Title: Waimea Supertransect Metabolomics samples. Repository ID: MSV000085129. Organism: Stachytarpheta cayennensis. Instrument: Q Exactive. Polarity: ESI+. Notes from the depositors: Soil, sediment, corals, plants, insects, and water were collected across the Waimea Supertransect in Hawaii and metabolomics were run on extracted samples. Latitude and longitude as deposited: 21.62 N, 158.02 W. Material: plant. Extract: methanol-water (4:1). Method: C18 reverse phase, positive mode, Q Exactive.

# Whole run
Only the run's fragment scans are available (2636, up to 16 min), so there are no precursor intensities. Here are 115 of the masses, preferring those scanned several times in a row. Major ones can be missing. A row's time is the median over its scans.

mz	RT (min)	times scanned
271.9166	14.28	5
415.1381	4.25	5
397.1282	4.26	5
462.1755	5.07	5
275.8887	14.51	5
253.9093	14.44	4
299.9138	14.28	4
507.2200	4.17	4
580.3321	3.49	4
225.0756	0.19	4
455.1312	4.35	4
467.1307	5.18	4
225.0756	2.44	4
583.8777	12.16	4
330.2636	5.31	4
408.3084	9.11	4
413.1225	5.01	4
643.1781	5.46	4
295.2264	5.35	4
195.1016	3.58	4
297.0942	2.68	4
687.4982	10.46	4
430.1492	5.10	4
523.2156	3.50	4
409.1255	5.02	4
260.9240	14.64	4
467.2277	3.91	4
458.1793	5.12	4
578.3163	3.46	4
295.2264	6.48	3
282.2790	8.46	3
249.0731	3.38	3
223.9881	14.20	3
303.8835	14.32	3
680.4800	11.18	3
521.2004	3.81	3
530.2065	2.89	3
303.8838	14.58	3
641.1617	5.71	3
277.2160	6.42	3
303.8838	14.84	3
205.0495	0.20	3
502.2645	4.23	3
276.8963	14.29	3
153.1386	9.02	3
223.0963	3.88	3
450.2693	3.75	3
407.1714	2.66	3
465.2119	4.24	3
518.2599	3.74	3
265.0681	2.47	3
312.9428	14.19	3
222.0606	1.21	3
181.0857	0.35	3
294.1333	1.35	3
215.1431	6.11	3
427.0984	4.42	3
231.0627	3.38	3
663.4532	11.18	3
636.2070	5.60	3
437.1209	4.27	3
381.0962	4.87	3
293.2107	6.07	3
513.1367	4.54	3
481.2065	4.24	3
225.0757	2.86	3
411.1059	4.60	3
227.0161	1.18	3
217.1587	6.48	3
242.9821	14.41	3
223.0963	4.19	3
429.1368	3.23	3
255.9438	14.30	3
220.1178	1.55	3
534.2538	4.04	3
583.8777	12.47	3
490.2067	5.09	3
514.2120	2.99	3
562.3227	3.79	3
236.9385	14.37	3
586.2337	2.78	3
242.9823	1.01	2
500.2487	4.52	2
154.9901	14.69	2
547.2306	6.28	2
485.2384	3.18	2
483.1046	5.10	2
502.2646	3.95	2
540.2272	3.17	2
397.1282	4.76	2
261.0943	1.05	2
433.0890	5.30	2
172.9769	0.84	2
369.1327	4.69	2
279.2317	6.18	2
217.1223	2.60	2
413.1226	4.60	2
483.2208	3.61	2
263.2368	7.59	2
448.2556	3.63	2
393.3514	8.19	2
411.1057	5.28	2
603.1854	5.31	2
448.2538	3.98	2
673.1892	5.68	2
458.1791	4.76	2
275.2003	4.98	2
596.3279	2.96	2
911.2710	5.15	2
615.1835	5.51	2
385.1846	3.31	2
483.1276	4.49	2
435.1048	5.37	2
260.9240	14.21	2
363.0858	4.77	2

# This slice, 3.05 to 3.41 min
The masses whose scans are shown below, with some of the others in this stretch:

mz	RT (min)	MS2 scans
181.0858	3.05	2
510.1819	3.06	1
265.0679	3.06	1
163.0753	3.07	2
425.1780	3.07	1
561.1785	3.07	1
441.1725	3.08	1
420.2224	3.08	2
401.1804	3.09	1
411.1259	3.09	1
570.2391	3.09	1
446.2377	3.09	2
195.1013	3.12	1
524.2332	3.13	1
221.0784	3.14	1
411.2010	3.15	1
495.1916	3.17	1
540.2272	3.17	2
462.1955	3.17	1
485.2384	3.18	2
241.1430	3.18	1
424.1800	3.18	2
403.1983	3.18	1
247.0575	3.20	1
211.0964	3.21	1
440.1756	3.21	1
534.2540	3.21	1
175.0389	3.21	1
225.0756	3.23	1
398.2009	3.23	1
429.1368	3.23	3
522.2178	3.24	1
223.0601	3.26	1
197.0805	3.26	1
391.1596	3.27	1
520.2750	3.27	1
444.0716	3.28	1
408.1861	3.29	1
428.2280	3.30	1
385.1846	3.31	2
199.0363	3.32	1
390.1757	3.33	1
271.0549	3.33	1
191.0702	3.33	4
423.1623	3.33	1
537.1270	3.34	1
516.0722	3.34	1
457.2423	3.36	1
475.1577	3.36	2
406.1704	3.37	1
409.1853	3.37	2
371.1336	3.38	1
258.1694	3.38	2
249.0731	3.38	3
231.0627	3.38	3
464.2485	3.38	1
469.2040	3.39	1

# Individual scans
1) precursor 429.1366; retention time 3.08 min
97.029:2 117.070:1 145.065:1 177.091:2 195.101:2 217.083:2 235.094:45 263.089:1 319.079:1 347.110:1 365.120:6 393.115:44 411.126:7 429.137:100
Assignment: Ion C17H26NaO11+, likely [M+Na]+ of C17H26O11; structure open. This scan alone may not settle the call. Confidence 0.88.
Fragment ions: m/z 429.137 precursor; m/z 411.126 C17H24NaO10+ loss of H2O; m/z 365.120 C16H22NaO8+ loss of CH2O2 + H2O; m/z 235.094 C11H16NaO4+; m/z 217.083 C11H14NaO3+; m/z 195.101 C11H15O3+; m/z 177.091 C11H13O2+; m/z 97.029 C5H5O2+

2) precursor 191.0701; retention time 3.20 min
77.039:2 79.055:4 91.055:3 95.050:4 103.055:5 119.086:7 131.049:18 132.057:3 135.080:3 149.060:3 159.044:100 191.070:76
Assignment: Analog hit: Sinapyl alcohol | COc1cc(C=CCO)cc(OC)c1O | [M+H-H2O]+ | delta -2.0157 | -H2. Ion formula C11H11O3+. The link is tentative.
Fragment ions: m/z 191.070 precursor; m/z 159.044 C10H7O2+ loss of CH4O; m/z 149.060 C9H9O2+ loss of C2H2O; m/z 135.080 C9H11O+ loss of C2O2; m/z 131.049 C9H7O+ loss of C2H4O2; m/z 119.086 C9H11+ loss of C2O3; m/z 103.055 C8H7+ loss of C3H4O3; m/z 95.050 C6H7O+ loss of C5H4O2; m/z 91.055 C7H7+; m/z 79.055 C6H7+; m/z 77.039 C6H5+

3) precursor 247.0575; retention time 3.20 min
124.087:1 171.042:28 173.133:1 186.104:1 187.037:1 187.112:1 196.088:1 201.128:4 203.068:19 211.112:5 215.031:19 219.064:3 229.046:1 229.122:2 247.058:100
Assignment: Ion C11H12NaO5+, likely [M+Na]+ of C11H12O5; structure open. Confidence 0.92.
Fragment ions: m/z 247.058 precursor; m/z 219.064 C10H12NaO4+ loss of CO; m/z 215.031 C10H8NaO4+ loss of CH4O; m/z 203.068 C10H12NaO3+ loss of CO2; m/z 171.042 C9H8NaO2+ loss of C2H4O3

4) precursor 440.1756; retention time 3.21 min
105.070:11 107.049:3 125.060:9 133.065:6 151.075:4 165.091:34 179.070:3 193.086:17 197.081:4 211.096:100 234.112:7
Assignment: Ion C17H30NO12+, likely [M+NH4]+ of C17H26O12; structure open. Confidence 0.87.
Fragment ions: m/z 234.112 C13H16NO3+; m/z 211.096 C11H15O4+; m/z 197.081 C10H13O4+; m/z 193.086 C11H13O3+; m/z 165.091 C10H13O2+; m/z 151.075 C9H11O2+; m/z 133.065 C9H9O+; m/z 125.060 C7H9O2+; m/z 105.070 C8H9+

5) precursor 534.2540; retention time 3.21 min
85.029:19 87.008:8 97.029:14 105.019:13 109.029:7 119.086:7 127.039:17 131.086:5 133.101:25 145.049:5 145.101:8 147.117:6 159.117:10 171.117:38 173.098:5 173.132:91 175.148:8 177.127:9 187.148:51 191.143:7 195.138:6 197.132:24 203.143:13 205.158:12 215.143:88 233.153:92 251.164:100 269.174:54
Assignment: Ion C24H40NO12+, likely [M+NH4]+ of C24H36O12; structure open. Confidence 0.99.
Fragment ions: m/z 269.174 C15H25O4+; m/z 251.164 C15H23O3+; m/z 233.153 C15H21O2+; m/z 215.143 C15H19O+; m/z 205.158 C14H21O+; m/z 203.143 C14H19O+; m/z 197.132 C15H17+; m/z 195.138 C12H19O2+; m/z 191.143 C13H19O+; m/z 187.148 C14H19+; m/z 177.127 C12H17O+; m/z 175.148 C13H19+; m/z 173.132 C13H17+; m/z 171.117 C13H15+; m/z 159.117 C12H15+; m/z 147.117 C11H15+; m/z 145.101 C11H13+; m/z 145.049 C6H9O4+; m/z 133.101 C10H13+; m/z 131.086 C10H11+; m/z 127.039 C6H7O3+; m/z 119.086 C9H11+; m/z 109.029 C6H5O2+; m/z 105.019 C3H5O4+; m/z 97.029 C5H5O2+; m/z 87.008 C3H3O3+; m/z 85.029 C4H5O2+

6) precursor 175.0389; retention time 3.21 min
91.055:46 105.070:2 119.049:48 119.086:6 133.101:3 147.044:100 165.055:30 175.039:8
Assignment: Ion formula C10H7O3+; adduct and structure open. Confidence 1.00.
Fragment ions: m/z 175.039 precursor; m/z 147.044 C9H7O2+ loss of CO; m/z 119.049 C8H7O+ loss of C2O2; m/z 91.055 C7H7+ loss of C3O3

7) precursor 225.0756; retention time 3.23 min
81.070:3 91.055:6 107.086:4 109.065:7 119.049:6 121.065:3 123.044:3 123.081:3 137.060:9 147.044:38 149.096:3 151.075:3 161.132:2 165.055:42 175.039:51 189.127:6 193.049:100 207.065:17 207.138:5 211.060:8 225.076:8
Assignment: Elutes with scan 3, and together they fit one molecule, C11H12O5, as [M+Na]+ there and [M+H]+ here. That would make the ion C11H13O5+.
Fragment ions: m/z 225.076 precursor; m/z 211.060 C10H11O5+ loss of CH2; m/z 207.065 C11H11O4+ loss of H2O; m/z 193.049 C10H9O4+ loss of CH4O; m/z 175.039 C10H7O3+; m/z 165.055 C9H9O3+ loss of C2H4O2; m/z 147.044 C9H7O2+ loss of C2H6O3; m/z 137.060 C8H9O2+ loss of C3H4O3; m/z 119.049 C8H7O+; m/z 109.065 C7H9O+; m/z 107.086 C8H11+; m/z 91.055 C7H7+

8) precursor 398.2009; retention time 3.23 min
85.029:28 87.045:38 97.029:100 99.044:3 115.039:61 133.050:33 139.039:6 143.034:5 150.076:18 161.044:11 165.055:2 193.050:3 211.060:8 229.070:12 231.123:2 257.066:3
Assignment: Ion C16H32NO10+, likely [M+NH4]+ of C16H28O10; structure open. Confidence 0.94.
Fragment ions: m/z 211.060 C10H11O5+; m/z 161.044 C6H9O5+; m/z 150.076 C5H12NO4+; m/z 143.034 C6H7O4+; m/z 139.039 C7H7O3+; m/z 133.050 C5H9O4+; m/z 115.039 C5H7O3+; m/z 97.029 C5H5O2+; m/z 87.045 C4H7O2+; m/z 85.029 C4H5O2+

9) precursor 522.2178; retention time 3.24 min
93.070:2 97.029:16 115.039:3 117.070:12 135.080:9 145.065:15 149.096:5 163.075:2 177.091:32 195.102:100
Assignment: Ion C22H36NO13+, likely [M+NH4]+ of C22H32O13; structure open. Confidence 0.98. Class: Prenol lipids.
Fragment ions: m/z 195.102 C11H15O3+; m/z 177.091 C11H13O2+; m/z 149.096 C10H13O+; m/z 145.065 C10H9O+; m/z 135.080 C9H11O+; m/z 117.070 C9H9+; m/z 97.029 C5H5O2+

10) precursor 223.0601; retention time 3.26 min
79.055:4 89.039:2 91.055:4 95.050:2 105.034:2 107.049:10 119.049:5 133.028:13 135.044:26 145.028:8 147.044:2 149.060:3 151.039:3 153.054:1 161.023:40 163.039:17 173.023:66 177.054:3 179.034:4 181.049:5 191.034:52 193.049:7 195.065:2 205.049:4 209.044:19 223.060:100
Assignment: Ion formula C11H11O5+; adduct and structure open. Confidence 1.00.
Fragment ions: m/z 223.060 precursor; m/z 209.044 C10H9O5+ loss of CH2; m/z 205.049 C11H9O4+ loss of H2O; m/z 193.049 C10H9O4+ loss of CH2O; m/z 191.034 C10H7O4+ loss of CH4O; m/z 181.049 C9H9O4+ loss of C2H2O; m/z 179.034 C9H7O4+ loss of C2H4O; m/z 177.054 C10H9O3+ loss of CH2O2; m/z 163.039 C9H7O3+ loss of C2H4O2; m/z 161.023 C9H5O3+ loss of C2H6O2; m/z 151.039 C8H7O3+ loss of C3H4O2; m/z 149.060 C9H9O2+ loss of C2H2O3; m/z 145.028 C9H5O2+ loss of C2H6O3; m/z 135.044 C8H7O2+ loss of C3H4O3; m/z 133.028 C8H5O2+ loss of C3H6O3; m/z 119.049 C8H7O+; m/z 107.049 C7H7O+; m/z 91.055 C7H7+; m/z 79.055 C6H7+

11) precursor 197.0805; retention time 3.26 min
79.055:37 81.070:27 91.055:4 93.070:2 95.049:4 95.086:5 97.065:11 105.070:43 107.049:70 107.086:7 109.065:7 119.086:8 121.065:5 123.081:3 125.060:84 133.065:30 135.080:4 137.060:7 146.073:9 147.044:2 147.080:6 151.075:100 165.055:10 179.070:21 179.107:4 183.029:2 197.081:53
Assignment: Ion C10H13O4+, likely [M+H]+ of C10H12O4; structure open. Confidence 0.82.
Fragment ions: m/z 197.081 precursor; m/z 179.070 C10H11O3+ loss of H2O; m/z 165.055 C9H9O3+ loss of CH4O; m/z 151.075 C9H11O2+ loss of CH2O2; m/z 137.060 C8H9O2+ loss of C2H4O2; m/z 133.065 C9H9O+ loss of CH2O2 + H2O; m/z 125.060 C7H9O2+ loss of C3H4O2; m/z 121.065 C8H9O+ loss of C2H4O3; m/z 119.086 C9H11+ loss of CH2O4; m/z 109.065 C7H9O+ loss of C3H4O3; m/z 107.086 C8H11+ loss of C2H2O4; m/z 107.049 C7H7O+ loss of C3H6O3; m/z 105.070 C8H9+ loss of C2H4O4; m/z 97.065 C6H9O+; m/z 95.086 C7H11+; m/z 95.049 C6H7O+; m/z 91.055 C7H7+; m/z 81.070 C6H9+; m/z 79.055 C6H7+

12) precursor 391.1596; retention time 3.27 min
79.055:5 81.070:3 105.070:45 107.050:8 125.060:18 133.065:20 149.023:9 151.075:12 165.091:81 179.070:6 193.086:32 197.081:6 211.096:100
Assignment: Ion C17H27O10+, likely [M+H]+ of C17H26O10; structure open. Confidence 0.98. Class: Prenol lipids.
Fragment ions: m/z 211.096 C11H15O4+; m/z 197.081 C10H13O4+; m/z 193.086 C11H13O3+; m/z 179.070 C10H11O3+; m/z 165.091 C10H13O2+; m/z 151.075 C9H11O2+; m/z 149.023 C8H5O3+; m/z 133.065 C9H9O+; m/z 125.060 C7H9O2+; m/z 107.050 C7H7O+; m/z 105.070 C8H9+; m/z 79.055 C6H7+
Ranked candidates for C17H26O10 [M+H]+: Mussaenoside, COC(=O)C1=COC(OC2OC(CO)C(O)C(O)C2O)C2C1CCC2(C)O: 0.17; COC(=O)C1COC(OC2OC(CO)C(O)C(O)C2O)C2C(CO)=CCC12: 0.08; COC(=O)C1COC(=O)C2C(C)CC(OC3OC(CO)C(O)C(O)C3O)C12: 0.05; COC(=O)C1=COC(OCC2OC(O)C(O)C(O)C2O)C2C1CCC2(C)O: 0.05; not listed: 0.65

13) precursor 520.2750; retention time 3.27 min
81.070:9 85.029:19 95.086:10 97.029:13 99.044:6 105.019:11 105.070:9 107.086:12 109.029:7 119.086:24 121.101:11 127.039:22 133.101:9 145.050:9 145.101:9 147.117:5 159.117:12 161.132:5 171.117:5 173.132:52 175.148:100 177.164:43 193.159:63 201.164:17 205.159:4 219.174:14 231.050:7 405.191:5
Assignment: Ion C24H42NO11+, likely [M+NH4]+ of C24H38O11; structure open. Confidence 0.99.
Fragment ions: m/z 405.191 C22H29O7+; m/z 231.050 C9H11O7+; m/z 219.174 C15H23O+; m/z 205.159 C14H21O+; m/z 201.164 C15H21+; m/z 193.159 C13H21O+; m/z 177.164 C13H21+; m/z 175.148 C13H19+; m/z 173.132 C13H17+; m/z 171.117 C13H15+; m/z 161.132 C12H17+; m/z 159.117 C12H15+; m/z 147.117 C11H15+; m/z 145.101 C11H13+; m/z 145.050 C6H9O4+; m/z 133.101 C10H13+; m/z 127.039 C6H7O3+; m/z 121.101 C9H13+; m/z 119.086 C9H11+; m/z 109.029 C6H5O2+; m/z 107.086 C8H11+; m/z 105.070 C8H9+; m/z 105.019 C3H5O4+; m/z 99.044 C5H7O2+; m/z 97.029 C5H5O2+; m/z 95.086 C7H11+; m/z 85.029 C4H5O2+; m/z 81.070 C6H9+

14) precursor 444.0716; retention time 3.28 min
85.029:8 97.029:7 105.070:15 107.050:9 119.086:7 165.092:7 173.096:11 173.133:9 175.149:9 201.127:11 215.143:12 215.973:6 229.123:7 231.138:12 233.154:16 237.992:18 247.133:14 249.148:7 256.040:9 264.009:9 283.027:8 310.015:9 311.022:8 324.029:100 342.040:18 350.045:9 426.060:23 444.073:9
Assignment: Likely calcium adduct ion: CaC14H25O11Cl+. Confidence 0.53.

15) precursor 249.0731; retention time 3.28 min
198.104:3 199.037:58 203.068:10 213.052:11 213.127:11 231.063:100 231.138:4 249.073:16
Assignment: Tentatively Genipin, COC(=O)C1=COC(O)C2C(CO)=CCC12 (C11H14O5, [M+Na]+). Confidence 0.58. Class: Prenol lipids.
Fragment ions: m/z 249.073 precursor; m/z 231.063 C11H12NaO4+ loss of H2O; m/z 203.068 C10H12NaO3+ loss of CH2O2
Ranked candidates for C11H14O5 [M+Na]+: Genipin, COC(=O)C1=COC(O)C2C(CO)=CCC12: 0.58; COC(=O)C1=C2CCC(C)=C2C(O)OC1O: 0.07; not listed: 0.35

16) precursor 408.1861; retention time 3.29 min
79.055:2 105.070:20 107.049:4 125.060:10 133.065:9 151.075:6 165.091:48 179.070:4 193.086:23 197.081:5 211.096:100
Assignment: Elutes with scan 12, and the two masses fit one molecule, C17H26O10, as [M+H]+ there and [M+NH4]+ here. That would make the ion C17H30NO10+.
Fragment ions: m/z 211.096 C11H15O4+; m/z 197.081 C10H13O4+; m/z 193.086 C11H13O3+; m/z 165.091 C10H13O2+; m/z 151.075 C9H11O2+; m/z 133.065 C9H9O+; m/z 125.060 C7H9O2+; m/z 107.049 C7H7O+; m/z 105.070 C8H9+
Ranked candidates for C17H26O10 [M+NH4]+: Mussaenoside, COC(=O)C1=COC(OC2OC(CO)C(O)C(O)C2O)C2C1CCC2(C)O: 0.13; COC(=O)C1COC(OC2OC(CO)C(O)C(O)C2O)C2C(CO)=CCC12: 0.09; not listed: 0.78

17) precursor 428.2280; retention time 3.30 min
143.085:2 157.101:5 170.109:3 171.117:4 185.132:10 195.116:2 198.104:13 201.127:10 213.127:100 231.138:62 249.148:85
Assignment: Tentatively Pteroside D, Cc1cc2c(c(C)c1CCOC1OC(CO)C(O)C(O)C1O)C(=O)C(C)(C)C2O or a related isomer (C21H30O8, [M+NH4]+). Confidence 0.50.
Fragment ions: m/z 249.148 C15H21O3+; m/z 231.138 C15H19O2+; m/z 213.127 C15H17O+; m/z 201.127 C14H17O+; m/z 198.104 C14H14O+•; m/z 185.132 C14H17+; m/z 157.101 C12H13+
Ranked candidates for C21H30O8 [M+NH4]+: Pteroside D, Cc1cc2c(c(C)c1CCOC1OC(CO)C(O)C(O)C1O)C(=O)C(C)(C)C2O: 0.31; Pteroside A, Cc1cc2c(c(C)c1CCOC1OC(CO)C(O)C(O)C1O)C(=O)C(C)(CO)C2: 0.24; Cc1cc2c(c(CO)c1CCOC1OC(CO)C(O)C(O)C1O)C(=O)C(C)C2C: 0.04; not listed: 0.41

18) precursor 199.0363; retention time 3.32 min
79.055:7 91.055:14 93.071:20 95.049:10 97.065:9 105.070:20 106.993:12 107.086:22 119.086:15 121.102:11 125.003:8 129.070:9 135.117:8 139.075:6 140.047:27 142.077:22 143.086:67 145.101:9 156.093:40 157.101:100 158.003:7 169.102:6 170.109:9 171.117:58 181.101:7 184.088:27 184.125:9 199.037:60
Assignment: Tentative composition C10H8NaO3+. Possibly formed in the source. Some main peaks are unassigned, so the spectrum may be mixed.

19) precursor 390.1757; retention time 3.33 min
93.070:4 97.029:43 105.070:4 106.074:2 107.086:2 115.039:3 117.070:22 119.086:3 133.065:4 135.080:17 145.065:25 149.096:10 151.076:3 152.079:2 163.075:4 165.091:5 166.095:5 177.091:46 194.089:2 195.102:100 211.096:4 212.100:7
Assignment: Ion C17H28NO9+, likely [M+NH4]+ of C17H24O9; structure open. Confidence 0.99.
Fragment ions: m/z 211.096 C11H15O4+; m/z 195.102 C11H15O3+; m/z 177.091 C11H13O2+; m/z 165.091 C10H13O2+; m/z 163.075 C10H11O2+; m/z 149.096 C10H13O+; m/z 145.065 C10H9O+; m/z 135.080 C9H11O+; m/z 117.070 C9H9+; m/z 105.070 C8H9+; m/z 97.029 C5H5O2+; m/z 93.070 C7H9+

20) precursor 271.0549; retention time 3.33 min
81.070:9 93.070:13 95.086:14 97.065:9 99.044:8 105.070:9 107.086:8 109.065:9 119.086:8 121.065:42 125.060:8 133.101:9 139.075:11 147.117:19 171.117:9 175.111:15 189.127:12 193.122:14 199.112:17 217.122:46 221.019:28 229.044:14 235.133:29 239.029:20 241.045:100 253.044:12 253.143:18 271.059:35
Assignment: Elutes with scan 15, and together they fit one molecule, C11H14O5, as [M+Na]+ there and [M+2Na-H]+ here. From this scan alone: Neutral losses: H2O to 253.044, CH2O to 241.045, CH4O to 239.029, C2H2O to 229.044. Fragments with one fitting formula: 105.070 C8H9+, 99.044 C5H7O2+. No confident formula. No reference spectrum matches.

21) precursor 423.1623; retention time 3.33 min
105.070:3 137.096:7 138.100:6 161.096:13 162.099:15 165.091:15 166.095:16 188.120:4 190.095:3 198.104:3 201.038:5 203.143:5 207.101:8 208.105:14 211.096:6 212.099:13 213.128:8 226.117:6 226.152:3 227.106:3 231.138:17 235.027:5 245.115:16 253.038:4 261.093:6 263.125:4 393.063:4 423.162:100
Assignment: Tentative composition C19H28NaO9+. This scan alone may not settle the call. Confidence 0.74.
Fragment ions: m/z 423.162 precursor; m/z 245.115 C13H18NaO3+; m/z 231.138 C15H19O2+; m/z 213.128 C15H17O+; m/z 207.101 C12H15O3+; m/z 203.143 C14H19O+; m/z 201.038 C6H10NaO6+; m/z 198.104 C14H14O+•; m/z 188.120 C13H16O+•; m/z 165.091 C10H13O2+; m/z 161.096 C11H13O+; m/z 137.096 C9H13O+; m/z 105.070 C8H9+

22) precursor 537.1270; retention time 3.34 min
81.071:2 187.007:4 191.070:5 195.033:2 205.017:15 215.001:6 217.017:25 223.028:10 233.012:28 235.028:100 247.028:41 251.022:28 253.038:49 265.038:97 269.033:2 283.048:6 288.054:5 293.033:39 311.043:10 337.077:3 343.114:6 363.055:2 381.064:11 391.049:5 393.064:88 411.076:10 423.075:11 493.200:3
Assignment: Ranked ion formulas (unconfirmed): C21H29O14S+, score 0.63. Assuming C21H29O14S+: assigned product ions: 423.075 C19H19O9S+, 393.064 C18H17O8S+, 391.049 C18H15O8S+, 311.043 C10H15O9S+, 293.033 C10H13O8S+, 283.048 C9H15O8S+, 265.038 C9H13O7S+, 253.038 C8H13O7S+, 251.022 C8H11O7S+, 247.028 C9H11O6S+, 235.028 C8H11O6S+, 233.012 C8H9O6S+, 223.028 C7H11O6S+, 217.017 C8H9O5S+, 215.001 C8H7O5S+, 205.017 C7H9O5S+, 191.070 C11H11O3+. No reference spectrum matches.

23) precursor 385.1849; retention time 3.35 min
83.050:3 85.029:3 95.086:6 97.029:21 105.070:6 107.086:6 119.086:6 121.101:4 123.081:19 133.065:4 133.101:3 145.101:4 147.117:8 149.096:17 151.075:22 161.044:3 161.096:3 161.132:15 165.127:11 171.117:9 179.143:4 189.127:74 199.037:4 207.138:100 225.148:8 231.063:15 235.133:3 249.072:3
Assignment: Ion C19H29O8+, likely [M+H]+ of C19H28O8; structure open. Confidence 0.75.
Fragment ions: m/z 225.148 C13H21O3+; m/z 207.138 C13H19O2+; m/z 189.127 C13H17O+; m/z 179.143 C12H19O+; m/z 171.117 C13H15+; m/z 165.127 C11H17O+; m/z 161.132 C12H17+; m/z 151.075 C9H11O2+; m/z 149.096 C10H13O+; m/z 147.117 C11H15+; m/z 123.081 C8H11O+; m/z 119.086 C9H11+; m/z 107.086 C8H11+; m/z 105.070 C8H9+; m/z 97.029 C5H5O2+; m/z 95.086 C7H11+

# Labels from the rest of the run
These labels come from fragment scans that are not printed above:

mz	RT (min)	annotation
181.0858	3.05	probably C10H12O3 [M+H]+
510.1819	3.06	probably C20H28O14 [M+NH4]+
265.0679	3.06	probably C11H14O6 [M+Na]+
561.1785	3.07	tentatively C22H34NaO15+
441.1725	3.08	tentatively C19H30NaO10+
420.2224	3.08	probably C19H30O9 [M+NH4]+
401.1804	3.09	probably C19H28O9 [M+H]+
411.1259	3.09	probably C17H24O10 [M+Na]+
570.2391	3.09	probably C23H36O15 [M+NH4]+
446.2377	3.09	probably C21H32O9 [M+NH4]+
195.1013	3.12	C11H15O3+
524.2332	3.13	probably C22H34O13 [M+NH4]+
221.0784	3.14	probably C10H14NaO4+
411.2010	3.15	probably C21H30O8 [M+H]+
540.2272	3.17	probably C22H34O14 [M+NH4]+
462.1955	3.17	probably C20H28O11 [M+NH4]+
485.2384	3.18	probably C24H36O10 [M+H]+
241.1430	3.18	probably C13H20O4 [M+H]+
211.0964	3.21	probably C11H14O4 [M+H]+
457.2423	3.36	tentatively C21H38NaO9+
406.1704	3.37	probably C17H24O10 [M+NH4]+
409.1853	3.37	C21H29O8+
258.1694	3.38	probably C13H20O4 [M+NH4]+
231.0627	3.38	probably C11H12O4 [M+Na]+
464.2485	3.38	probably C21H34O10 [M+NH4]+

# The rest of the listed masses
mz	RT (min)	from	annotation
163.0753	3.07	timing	probably [M+H-H2O]+ of the molecule that gives 181.0858 (C10H12O3)
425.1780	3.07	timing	probably [M+Na]+ of the molecule that gives 420.2224 (C19H30O9)
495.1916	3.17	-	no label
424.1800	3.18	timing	probably [M+NH4]+ of the molecule that gives 429.1368 (C17H26O11)
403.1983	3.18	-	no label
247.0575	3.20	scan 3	probably C11H12O5 [M+Na]+
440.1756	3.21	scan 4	probably C17H26O12 [M+NH4]+
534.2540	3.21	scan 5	probably C24H36O12 [M+NH4]+
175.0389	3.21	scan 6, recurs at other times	C10H7O3+ (perhaps background, or a peak's tail)
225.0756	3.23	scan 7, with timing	probably [M+H]+ of the molecule that gives 247.0575 (C11H12O5)
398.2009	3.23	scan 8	probably C16H28O10 [M+NH4]+
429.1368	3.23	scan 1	probably C17H26O11 [M+Na]+
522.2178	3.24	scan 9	probably C22H32O13 [M+NH4]+
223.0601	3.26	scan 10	C11H11O5+
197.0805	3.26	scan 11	probably C10H12O4 [M+H]+
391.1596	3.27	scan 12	probably C17H26O10 [M+H]+
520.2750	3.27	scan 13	probably C24H38O11 [M+NH4]+
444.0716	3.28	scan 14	probably a calcium adduct ion
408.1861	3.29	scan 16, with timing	probably [M+NH4]+ of the molecule that gives 391.1596 (C17H26O10)
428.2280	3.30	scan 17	tentatively Pteroside D or an isomer, C21H30O8 [M+NH4]+
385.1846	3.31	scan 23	probably C19H28O8 [M+H]+
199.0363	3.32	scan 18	tentatively C10H8NaO3+ (the spectrum may be mixed)
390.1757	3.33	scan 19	probably C17H24O9 [M+NH4]+
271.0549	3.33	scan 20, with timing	probably [M+2Na-H]+ of the molecule that gives 249.0731 (tentatively Genipin)
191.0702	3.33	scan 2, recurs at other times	C11H11O3+ (perhaps background, or a peak's tail)
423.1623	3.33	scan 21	tentatively C19H28NaO9+
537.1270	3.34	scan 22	no label
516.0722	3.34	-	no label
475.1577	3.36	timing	probably [2M+Na]+ of the molecule that gives 249.0731 (tentatively Genipin)
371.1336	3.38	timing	probably [M+H-H2O]+ of the molecule that gives 406.1704 (C17H24O10)
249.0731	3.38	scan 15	tentatively Genipin, C11H14O5 [M+Na]+
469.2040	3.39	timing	probably [M+Na]+ of the molecule that gives 464.2485 (C21H34O10)

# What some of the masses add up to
- At 3.05 min, 2 masses probably come from one molecule, C10H12O3: 181.0858 [M+H]+ and 163.0753 [M+H-H2O]+.
- At 3.08 min, 2 masses probably come from one molecule, C19H30O9: 420.2224 [M+NH4]+ and 425.1780 [M+Na]+.
- At 3.20 min, 2 masses probably come from one molecule, C11H12O5: 247.0575 [M+Na]+ and 225.0756 [M+H]+.
- At 3.23 min, 2 masses probably come from one molecule, C17H26O11: 429.1368 [M+Na]+ and 424.1800 [M+NH4]+.
- At 3.27 min, 2 masses probably come from one molecule, C17H26O10: 391.1596 [M+H]+ and 408.1861 [M+NH4]+.
- At 3.37 min, 2 masses probably come from one molecule, C17H24O10: 406.1704 [M+NH4]+ and 371.1336 [M+H-H2O]+.
- At 3.38 min, 3 masses probably come from one molecule, tentatively Genipin (C11H14O5): 249.0731 [M+Na]+, 271.0549 [M+2Na-H]+ and 475.1577 [2M+Na]+.
- At 3.38 min, 2 masses probably come from one molecule, C21H34O10: 464.2485 [M+NH4]+ and 469.2040 [M+Na]+.